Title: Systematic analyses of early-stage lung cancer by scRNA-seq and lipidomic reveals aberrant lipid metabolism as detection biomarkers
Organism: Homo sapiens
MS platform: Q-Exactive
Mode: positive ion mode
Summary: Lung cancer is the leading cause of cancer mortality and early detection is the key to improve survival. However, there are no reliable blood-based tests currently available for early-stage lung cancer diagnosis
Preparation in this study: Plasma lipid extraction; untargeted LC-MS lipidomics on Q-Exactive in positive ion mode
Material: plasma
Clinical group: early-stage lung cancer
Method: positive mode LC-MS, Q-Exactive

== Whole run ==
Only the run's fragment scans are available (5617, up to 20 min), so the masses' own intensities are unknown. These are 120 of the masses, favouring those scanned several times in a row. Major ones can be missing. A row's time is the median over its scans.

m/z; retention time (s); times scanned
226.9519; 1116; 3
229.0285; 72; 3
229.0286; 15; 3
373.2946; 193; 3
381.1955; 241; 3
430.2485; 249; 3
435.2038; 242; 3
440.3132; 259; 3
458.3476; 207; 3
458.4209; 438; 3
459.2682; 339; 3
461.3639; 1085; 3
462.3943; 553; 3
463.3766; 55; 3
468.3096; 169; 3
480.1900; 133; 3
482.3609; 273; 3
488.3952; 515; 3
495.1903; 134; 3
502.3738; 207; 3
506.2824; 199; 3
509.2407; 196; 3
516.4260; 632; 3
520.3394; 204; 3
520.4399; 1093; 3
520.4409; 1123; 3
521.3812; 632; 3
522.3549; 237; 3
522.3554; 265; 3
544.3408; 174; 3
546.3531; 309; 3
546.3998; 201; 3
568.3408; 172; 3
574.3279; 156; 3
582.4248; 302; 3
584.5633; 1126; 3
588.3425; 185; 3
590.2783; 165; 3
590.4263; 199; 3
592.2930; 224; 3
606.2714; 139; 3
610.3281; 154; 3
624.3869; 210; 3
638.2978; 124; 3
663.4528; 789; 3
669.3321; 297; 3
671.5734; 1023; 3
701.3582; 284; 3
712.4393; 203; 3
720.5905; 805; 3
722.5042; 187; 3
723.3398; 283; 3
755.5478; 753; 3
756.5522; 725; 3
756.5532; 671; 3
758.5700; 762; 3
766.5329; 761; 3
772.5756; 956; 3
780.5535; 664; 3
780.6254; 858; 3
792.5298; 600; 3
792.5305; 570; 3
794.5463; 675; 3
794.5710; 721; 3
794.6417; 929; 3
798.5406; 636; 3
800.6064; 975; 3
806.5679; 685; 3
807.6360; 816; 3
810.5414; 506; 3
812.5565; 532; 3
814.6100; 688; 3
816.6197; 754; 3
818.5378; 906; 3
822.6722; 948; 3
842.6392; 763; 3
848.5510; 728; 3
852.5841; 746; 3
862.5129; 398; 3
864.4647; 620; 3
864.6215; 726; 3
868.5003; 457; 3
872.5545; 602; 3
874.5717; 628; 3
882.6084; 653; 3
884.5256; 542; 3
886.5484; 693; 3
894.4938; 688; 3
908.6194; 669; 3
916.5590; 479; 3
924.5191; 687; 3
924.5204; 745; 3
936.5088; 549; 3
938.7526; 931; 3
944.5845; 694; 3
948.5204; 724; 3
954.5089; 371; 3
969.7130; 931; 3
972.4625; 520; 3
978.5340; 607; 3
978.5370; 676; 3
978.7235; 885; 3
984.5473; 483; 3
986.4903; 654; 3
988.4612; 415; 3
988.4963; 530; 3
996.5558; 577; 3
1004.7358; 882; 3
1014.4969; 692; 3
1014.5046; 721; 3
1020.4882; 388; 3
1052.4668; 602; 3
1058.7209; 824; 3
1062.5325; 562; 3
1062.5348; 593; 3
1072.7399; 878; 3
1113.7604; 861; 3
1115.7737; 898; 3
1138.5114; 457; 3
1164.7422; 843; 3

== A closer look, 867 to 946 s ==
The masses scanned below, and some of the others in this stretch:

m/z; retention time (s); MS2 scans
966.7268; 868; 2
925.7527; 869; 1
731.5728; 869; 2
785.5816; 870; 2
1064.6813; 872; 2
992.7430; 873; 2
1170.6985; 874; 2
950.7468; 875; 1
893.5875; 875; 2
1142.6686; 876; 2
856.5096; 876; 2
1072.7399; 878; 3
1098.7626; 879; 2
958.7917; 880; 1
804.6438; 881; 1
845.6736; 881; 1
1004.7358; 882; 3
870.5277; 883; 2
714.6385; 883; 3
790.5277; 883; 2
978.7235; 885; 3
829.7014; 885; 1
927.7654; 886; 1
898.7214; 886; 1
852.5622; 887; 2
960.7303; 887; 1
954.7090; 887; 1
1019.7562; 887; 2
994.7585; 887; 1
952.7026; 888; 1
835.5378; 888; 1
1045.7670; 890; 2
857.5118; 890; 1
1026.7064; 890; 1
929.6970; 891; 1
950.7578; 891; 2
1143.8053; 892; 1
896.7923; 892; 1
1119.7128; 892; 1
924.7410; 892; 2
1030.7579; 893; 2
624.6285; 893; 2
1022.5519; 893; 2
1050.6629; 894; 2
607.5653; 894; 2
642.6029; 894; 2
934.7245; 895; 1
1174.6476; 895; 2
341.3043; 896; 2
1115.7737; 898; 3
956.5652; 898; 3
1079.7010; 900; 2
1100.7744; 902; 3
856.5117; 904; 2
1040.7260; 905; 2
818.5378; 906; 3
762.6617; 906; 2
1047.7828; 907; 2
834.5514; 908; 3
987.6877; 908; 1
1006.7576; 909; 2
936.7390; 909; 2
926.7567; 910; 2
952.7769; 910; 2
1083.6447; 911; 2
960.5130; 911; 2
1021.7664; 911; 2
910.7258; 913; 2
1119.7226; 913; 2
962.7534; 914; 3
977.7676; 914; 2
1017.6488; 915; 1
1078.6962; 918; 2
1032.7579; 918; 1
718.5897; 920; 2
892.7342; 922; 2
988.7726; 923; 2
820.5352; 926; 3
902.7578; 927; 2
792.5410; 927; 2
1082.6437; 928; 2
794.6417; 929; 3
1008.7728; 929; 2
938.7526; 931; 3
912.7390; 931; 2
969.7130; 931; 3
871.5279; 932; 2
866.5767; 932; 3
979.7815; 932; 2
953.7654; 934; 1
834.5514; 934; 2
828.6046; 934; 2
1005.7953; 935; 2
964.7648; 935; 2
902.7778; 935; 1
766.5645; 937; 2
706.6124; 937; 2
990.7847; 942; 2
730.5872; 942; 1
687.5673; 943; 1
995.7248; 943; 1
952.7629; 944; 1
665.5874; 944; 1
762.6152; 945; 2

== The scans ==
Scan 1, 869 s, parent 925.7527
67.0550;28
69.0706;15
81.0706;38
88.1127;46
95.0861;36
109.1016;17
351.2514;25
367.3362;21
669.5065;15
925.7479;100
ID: Best ion formula, uncertain: C56H102NaO8+.
Fragment ions: 67.0550 C5H7+; 69.0706 C5H9+; 81.0706 C6H9+; 95.0861 C7H11+; 109.1016 C8H13+; 351.2514 C19H36NaO4+; 669.5065 C40H70NaO6+; 925.7479 precursor

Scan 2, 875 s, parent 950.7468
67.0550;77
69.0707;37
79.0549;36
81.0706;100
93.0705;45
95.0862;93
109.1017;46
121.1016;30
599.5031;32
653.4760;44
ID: Small ions: 121.1016 C9H13+, 109.1017 C8H13+, 95.0862 C7H11+, 93.0705 C7H9+, 81.0706 C6H9+, 79.0549 C6H7+, 69.0707 C5H9+, 67.0550 C5H7+.

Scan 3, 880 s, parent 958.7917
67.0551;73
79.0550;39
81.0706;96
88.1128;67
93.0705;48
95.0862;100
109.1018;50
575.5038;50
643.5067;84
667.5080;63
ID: Small ions: 109.1018 C8H13+, 95.0862 C7H11+, 93.0705 C7H9+, 88.1128 C5H14N+, 81.0706 C6H9+, 79.0550 C6H7+, 67.0551 C5H7+.

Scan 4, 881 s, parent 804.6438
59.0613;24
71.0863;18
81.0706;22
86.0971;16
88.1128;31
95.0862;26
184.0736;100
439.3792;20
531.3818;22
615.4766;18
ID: [M+H]+ of PC 37:0, C45H90NO8P (rule-based lipid annotation).
Fragment ions: 71.0863 C5H11+; 81.0706 C6H9+; 86.0971 C5H12N+; 88.1128 C5H14N+; 95.0862 C7H11+; 439.3792 C27H51O4+; 531.3818 C29H56O6P+; 615.4766 C35H68O6P+

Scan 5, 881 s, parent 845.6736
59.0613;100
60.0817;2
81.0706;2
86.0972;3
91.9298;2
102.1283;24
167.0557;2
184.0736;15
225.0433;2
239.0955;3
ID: Small ions: 102.1283 C6H16N+, 59.0613 C2H7N2+.

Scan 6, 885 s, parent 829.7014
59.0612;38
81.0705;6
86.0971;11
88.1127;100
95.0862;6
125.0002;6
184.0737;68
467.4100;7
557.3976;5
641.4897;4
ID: Small ions: 95.0862 C7H11+, 88.1127 C5H14N+, 86.0971 C5H12N+, 81.0705 C6H9+, 59.0612 C2H7N2+.

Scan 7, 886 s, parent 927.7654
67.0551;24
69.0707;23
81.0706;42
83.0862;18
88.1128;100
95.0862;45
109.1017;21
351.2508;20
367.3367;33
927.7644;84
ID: Small ions: 109.1017 C8H13+, 95.0862 C7H11+, 88.1128 C5H14N+, 83.0862 C6H11+, 81.0706 C6H9+, 69.0707 C5H9+, 67.0551 C5H7+.

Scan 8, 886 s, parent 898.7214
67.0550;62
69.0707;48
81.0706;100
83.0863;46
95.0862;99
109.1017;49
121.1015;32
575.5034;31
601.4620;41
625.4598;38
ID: Small ions: 121.1015 C9H13+, 109.1017 C8H13+, 95.0862 C7H11+, 83.0863 C6H11+, 81.0706 C6H9+, 69.0707 C5H9+, 67.0550 C5H7+.

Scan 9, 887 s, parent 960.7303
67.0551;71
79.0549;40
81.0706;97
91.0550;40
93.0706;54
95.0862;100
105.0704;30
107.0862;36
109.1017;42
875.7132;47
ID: Small ions: 109.1017 C8H13+, 107.0862 C8H11+, 105.0704 C8H9+, 95.0862 C7H11+, 93.0706 C7H9+, 91.0550 C7H7+, 81.0706 C6H9+, 79.0549 C6H7+, 67.0551 C5H7+. Often a marker: 91.0550 (benzyl or tropylium); isomers are possible.

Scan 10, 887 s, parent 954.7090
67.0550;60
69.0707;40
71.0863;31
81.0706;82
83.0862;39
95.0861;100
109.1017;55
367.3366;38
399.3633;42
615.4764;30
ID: Small ions: 109.1017 C8H13+, 95.0861 C7H11+, 83.0862 C6H11+, 81.0706 C6H9+, 71.0863 C5H11+, 69.0707 C5H9+, 67.0550 C5H7+.

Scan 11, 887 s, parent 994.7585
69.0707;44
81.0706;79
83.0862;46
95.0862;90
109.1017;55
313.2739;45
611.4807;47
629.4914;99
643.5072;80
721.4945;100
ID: Small ions: 109.1017 C8H13+, 95.0862 C7H11+, 83.0862 C6H11+, 81.0706 C6H9+, 69.0707 C5H9+.

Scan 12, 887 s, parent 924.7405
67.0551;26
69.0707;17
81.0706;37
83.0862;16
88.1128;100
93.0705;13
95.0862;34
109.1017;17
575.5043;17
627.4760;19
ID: Best ion formula, uncertain: C54H103NO8P+. This ion alone may not settle the call.
Fragment ions: 67.0551 C5H7+; 69.0707 C5H9+; 81.0706 C6H9+; 83.0862 C6H11+; 88.1128 C5H14N+; 93.0705 C7H9+; 95.0862 C7H11+; 109.1017 C8H13+; 575.5043 C37H67O4+; 627.4760 C36H68O6P+

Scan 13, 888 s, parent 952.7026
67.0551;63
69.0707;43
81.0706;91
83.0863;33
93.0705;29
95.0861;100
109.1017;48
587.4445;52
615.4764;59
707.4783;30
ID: Small ions: 109.1017 C8H13+, 95.0861 C7H11+, 93.0705 C7H9+, 83.0863 C6H11+, 81.0706 C6H9+, 69.0707 C5H9+, 67.0551 C5H7+.

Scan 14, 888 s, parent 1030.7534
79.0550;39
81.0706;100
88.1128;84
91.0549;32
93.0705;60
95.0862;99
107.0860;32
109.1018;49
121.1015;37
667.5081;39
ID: Small ions: 121.1015 C9H13+, 109.1018 C8H13+, 107.0860 C8H11+, 95.0862 C7H11+, 93.0705 C7H9+, 91.0549 C7H7+, 88.1128 C5H14N+, 81.0706 C6H9+, 79.0550 C6H7+. Often a marker: 91.0549 (benzyl or tropylium); isomers are possible.

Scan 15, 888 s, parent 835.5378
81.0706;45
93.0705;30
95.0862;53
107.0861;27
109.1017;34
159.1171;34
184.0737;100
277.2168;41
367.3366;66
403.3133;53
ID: Small ions: 159.1171 C12H15+, 109.1017 C8H13+, 107.0861 C8H11+, 95.0862 C7H11+, 93.0705 C7H9+, 81.0706 C6H9+.

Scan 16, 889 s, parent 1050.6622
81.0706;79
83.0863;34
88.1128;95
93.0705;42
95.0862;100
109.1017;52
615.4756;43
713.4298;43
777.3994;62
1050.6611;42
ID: Small ions: 109.1017 C8H13+, 95.0862 C7H11+, 93.0705 C7H9+, 88.1128 C5H14N+, 83.0863 C6H11+, 81.0706 C6H9+.

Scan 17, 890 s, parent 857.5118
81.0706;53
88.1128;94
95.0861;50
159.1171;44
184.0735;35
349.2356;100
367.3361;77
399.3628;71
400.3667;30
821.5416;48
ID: Neutral losses: HCl to 821.5416. Small ions: 159.1171 C12H15+, 95.0861 C7H11+, 88.1128 C5H14N+, 81.0706 C6H9+.

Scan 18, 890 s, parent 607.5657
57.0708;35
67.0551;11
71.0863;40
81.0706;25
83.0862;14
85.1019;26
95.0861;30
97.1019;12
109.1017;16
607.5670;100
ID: Likely formula C39H76O5 ([M+H-H2O]+, ion C39H75O4+). Class: Glycerolipids.
Fragment ions: 57.0708 C4H9+; 67.0551 C5H7+; 71.0863 C5H11+; 81.0706 C6H9+; 83.0862 C6H11+; 85.1019 C6H13+; 95.0861 C7H11+; 97.1019 C7H13+; 109.1017 C8H13+; 607.5670 precursor

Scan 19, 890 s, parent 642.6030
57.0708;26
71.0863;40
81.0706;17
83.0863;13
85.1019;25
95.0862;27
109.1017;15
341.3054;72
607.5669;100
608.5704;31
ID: Comes out with scan 18, and the two masses fit one molecule, C39H76O5, as [M+H-H2O]+ there and [M+NH4]+ here. diacylglycerol; DG 18:0_18:0; C39H76O5; [M+NH4]+.
Fragment ions: 57.0708 C4H9+; 71.0863 C5H11+; 81.0706 C6H9+; 83.0863 C6H11+; 85.1019 C6H13+; 95.0862 C7H11+; 109.1017 C8H13+; 341.3054 C21H41O3+; 607.5669 C39H75O4+

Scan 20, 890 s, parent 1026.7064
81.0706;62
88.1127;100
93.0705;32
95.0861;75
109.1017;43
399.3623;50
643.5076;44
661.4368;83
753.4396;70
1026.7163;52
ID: Small ions: 109.1017 C8H13+, 95.0861 C7H11+, 93.0705 C7H9+, 88.1127 C5H14N+, 81.0706 C6H9+.

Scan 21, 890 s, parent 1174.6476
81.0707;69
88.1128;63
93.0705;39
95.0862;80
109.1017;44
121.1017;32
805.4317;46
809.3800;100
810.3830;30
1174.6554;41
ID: Small ions: 121.1017 C9H13+, 109.1017 C8H13+, 95.0862 C7H11+, 93.0705 C7H9+, 88.1128 C5H14N+, 81.0707 C6H9+.

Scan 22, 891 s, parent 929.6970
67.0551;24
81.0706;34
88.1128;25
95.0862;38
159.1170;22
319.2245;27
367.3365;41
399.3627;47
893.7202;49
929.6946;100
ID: Neutral losses: HCl to 893.7202. Small ions: 159.1170 C12H15+, 95.0862 C7H11+, 88.1128 C5H14N+, 81.0706 C6H9+, 67.0551 C5H7+.

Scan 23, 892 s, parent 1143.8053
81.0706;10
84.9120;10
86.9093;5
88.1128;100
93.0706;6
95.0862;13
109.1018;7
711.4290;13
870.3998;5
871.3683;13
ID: Small ions: 109.1018 C8H13+, 95.0862 C7H11+, 93.0706 C7H9+, 88.1128 C5H14N+, 81.0706 C6H9+.

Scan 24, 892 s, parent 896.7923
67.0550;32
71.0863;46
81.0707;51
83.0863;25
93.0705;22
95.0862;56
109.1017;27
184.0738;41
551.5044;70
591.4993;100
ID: Small ions: 109.1017 C8H13+, 95.0862 C7H11+, 93.0705 C7H9+, 83.0863 C6H11+, 81.0707 C6H9+, 71.0863 C5H11+, 67.0550 C5H7+.

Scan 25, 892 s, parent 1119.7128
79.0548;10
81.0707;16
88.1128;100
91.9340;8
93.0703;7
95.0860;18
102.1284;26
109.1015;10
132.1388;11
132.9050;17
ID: Small ions: 132.1388 C7H18NO+, 109.1015 C8H13+, 102.1284 C6H16N+, 95.0860 C7H11+, 93.0703 C7H9+, 88.1128 C5H14N+, 81.0707 C6H9+, 79.0548 C6H7+.

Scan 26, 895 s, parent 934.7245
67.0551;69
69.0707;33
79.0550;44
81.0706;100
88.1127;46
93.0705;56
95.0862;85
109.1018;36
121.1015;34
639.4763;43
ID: Precursor ion composition C51H100NO13+; no structure assigned.
Fragment ions: 67.0551 C5H7+; 69.0707 C5H9+; 79.0550 C6H7+; 81.0706 C6H9+; 88.1127 C5H14N+; 93.0705 C7H9+; 95.0862 C7H11+; 109.1018 C8H13+; 121.1015 C9H13+

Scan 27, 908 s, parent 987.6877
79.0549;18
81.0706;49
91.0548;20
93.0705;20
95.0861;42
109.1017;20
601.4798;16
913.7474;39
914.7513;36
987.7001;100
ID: Best ion formula, uncertain: C63H96KO6+.
Fragment ions: 79.0549 C6H7+; 81.0706 C6H9+; 91.0548 C7H7+; 93.0705 C7H9+; 95.0861 C7H11+; 109.1017 C8H13+

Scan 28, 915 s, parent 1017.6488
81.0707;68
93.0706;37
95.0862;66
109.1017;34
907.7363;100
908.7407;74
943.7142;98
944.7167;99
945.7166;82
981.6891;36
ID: Small ions: 109.1017 C8H13+, 95.0862 C7H11+, 93.0706 C7H9+, 81.0707 C6H9+.

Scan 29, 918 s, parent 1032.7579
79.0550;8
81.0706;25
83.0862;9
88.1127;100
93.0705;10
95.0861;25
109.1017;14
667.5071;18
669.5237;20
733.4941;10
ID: Small ions: 109.1017 C8H13+, 95.0861 C7H11+, 93.0705 C7H9+, 88.1127 C5H14N+, 83.0862 C6H11+, 81.0706 C6H9+, 79.0550 C6H7+.

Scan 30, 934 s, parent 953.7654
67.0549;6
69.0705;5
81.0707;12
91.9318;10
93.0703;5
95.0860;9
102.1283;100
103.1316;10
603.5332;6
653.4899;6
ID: Small ions: 102.1283 C6H16N+, 95.0860 C7H11+, 81.0707 C6H9+, 69.0705 C5H9+, 67.0549 C5H7+.

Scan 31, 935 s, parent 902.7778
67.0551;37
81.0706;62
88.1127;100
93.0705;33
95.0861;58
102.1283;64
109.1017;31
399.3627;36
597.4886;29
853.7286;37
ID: Best ion formula, uncertain: C56H104NO7+.
Fragment ions: 67.0551 C5H7+; 81.0706 C6H9+; 93.0705 C7H9+; 95.0861 C7H11+; 109.1017 C8H13+; 399.3627 C28H47O+; 853.7286 C55H97O6+

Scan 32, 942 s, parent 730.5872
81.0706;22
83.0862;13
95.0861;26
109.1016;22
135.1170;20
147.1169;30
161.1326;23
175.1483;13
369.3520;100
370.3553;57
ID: Small ions: 161.1326 C12H17+, 147.1169 C11H15+, 135.1170 C10H15+, 109.1016 C8H13+, 95.0861 C7H11+, 83.0862 C6H11+, 81.0706 C6H9+.

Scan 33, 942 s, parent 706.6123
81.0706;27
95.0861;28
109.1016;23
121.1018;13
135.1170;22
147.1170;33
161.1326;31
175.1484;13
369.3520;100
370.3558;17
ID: Lipid CE 20:4;O (C47H76O3, [M+NH4]+); chains and positions are not fixed.
Fragment ions: 81.0706 C6H9+; 95.0861 C7H11+; 109.1016 C8H13+; 121.1018 C9H13+; 135.1170 C10H15+; 147.1170 C11H15+; 161.1326 C12H17+; 175.1484 C13H19+; 369.3520 C27H45+

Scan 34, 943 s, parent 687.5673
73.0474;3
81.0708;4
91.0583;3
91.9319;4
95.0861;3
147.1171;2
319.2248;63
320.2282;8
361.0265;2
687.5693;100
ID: Likely the lipid CE 18:2;O (C45H76O3, [M+Na]+).
Fragment ions: 81.0708 C6H9+; 95.0861 C7H11+; 319.2248 C18H32NaO3+; 687.5693 precursor

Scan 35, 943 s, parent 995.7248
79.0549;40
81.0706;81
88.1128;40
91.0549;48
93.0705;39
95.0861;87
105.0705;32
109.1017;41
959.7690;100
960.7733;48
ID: Small ions: 109.1017 C8H13+, 105.0705 C8H9+, 95.0861 C7H11+, 93.0705 C7H9+, 91.0549 C7H7+, 88.1128 C5H14N+, 81.0706 C6H9+, 79.0549 C6H7+. Often a marker: 91.0549 (benzyl or tropylium); isomers are possible.

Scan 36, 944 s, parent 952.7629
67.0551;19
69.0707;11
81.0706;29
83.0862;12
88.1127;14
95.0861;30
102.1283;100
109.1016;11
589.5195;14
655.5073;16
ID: Small ions: 109.1016 C8H13+, 102.1283 C6H16N+, 95.0861 C7H11+, 88.1127 C5H14N+, 83.0862 C6H11+, 81.0706 C6H9+, 69.0707 C5H9+, 67.0551 C5H7+.

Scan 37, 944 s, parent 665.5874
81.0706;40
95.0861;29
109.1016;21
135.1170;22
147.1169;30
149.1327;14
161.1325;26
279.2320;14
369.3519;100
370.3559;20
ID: Elutes with scan 34, and together they fit one molecule, C45H76O3, as [M+Na]+ there and [M+H]+ here. That would make the ion C45H77O3+.
Fragment ions: 81.0706 C6H9+; 95.0861 C7H11+; 109.1016 C8H13+; 135.1170 C10H15+; 147.1169 C11H15+; 149.1327 C11H17+; 161.1325 C12H17+; 279.2320 C18H31O2+; 369.3519 C27H45+

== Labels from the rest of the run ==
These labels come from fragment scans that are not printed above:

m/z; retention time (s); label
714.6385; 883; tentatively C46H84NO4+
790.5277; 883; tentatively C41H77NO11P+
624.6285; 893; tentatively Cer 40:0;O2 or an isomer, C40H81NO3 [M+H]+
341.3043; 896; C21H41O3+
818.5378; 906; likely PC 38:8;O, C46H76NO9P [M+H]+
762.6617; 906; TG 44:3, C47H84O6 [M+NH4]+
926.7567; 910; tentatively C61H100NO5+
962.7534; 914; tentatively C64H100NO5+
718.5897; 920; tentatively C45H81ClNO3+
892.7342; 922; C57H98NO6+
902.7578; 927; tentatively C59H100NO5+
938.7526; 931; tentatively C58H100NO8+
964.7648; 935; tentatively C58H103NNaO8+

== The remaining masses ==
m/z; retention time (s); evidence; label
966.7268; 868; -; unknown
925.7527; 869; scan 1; tentatively C56H102NaO8+
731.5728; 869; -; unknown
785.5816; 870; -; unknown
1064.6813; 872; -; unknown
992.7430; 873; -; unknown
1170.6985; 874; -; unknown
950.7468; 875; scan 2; unknown
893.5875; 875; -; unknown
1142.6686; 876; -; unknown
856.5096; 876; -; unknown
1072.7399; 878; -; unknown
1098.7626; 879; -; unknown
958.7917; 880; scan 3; unknown
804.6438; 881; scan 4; PC 37:0, C45H90NO8P [M+H]+
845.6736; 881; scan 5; unknown
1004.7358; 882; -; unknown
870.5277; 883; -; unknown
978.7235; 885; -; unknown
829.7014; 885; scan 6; unknown
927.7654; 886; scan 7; unknown
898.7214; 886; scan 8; unknown
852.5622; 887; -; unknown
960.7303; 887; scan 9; unknown
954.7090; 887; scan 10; unknown
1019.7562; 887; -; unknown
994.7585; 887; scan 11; unknown
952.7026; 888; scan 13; unknown
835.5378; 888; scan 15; unknown
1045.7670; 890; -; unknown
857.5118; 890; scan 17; unknown
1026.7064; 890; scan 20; unknown
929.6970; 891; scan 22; unknown
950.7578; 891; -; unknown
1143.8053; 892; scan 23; unknown
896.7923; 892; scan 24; unknown
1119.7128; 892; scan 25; unknown
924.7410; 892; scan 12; tentatively C54H103NO8P+
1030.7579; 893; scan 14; unknown
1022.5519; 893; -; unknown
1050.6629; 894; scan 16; unknown
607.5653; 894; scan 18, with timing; probably [M+H-H2O]+ of the molecule that gives 642.6029 (DG 18:0_18:0)
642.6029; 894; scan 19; DG 18:0_18:0, C39H76O5 [M+NH4]+
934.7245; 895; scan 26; C51H100NO13+
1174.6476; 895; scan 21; unknown
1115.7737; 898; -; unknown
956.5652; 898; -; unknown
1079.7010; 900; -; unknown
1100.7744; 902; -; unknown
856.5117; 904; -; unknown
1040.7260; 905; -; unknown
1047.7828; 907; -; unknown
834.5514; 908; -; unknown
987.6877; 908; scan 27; tentatively C63H96KO6+
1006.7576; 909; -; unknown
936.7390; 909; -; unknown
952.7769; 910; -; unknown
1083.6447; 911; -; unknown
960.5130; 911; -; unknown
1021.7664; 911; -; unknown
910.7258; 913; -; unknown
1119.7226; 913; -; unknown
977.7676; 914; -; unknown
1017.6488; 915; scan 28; unknown
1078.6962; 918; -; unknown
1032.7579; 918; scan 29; unknown
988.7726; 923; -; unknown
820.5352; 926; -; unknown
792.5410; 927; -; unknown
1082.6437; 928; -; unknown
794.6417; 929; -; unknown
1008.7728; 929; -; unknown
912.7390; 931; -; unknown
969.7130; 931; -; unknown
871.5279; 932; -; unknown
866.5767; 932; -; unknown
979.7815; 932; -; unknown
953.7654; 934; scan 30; unknown
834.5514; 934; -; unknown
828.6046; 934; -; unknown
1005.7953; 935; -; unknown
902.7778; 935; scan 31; tentatively C56H104NO7+
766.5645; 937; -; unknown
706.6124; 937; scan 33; CE 20:4;O, C47H76O3 [M+NH4]+
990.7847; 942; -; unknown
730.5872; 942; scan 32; unknown
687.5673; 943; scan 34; likely CE 18:2;O, C45H76O3 [M+Na]+
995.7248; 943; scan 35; unknown
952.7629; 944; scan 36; unknown
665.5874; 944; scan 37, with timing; probably [M+H]+ of the molecule that gives 687.5673 (likely CE 18:2;O)
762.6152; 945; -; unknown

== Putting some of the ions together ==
- At 894 s, 2 masses probably come from one molecule, DG 18:0_18:0 (C39H76O5): 642.6029 [M+NH4]+ and 607.5653 [M+H-H2O]+.
- At 943 s, 2 masses probably come from one molecule, likely CE 18:2;O (C45H76O3): 687.5673 [M+Na]+ and 665.5874 [M+H]+.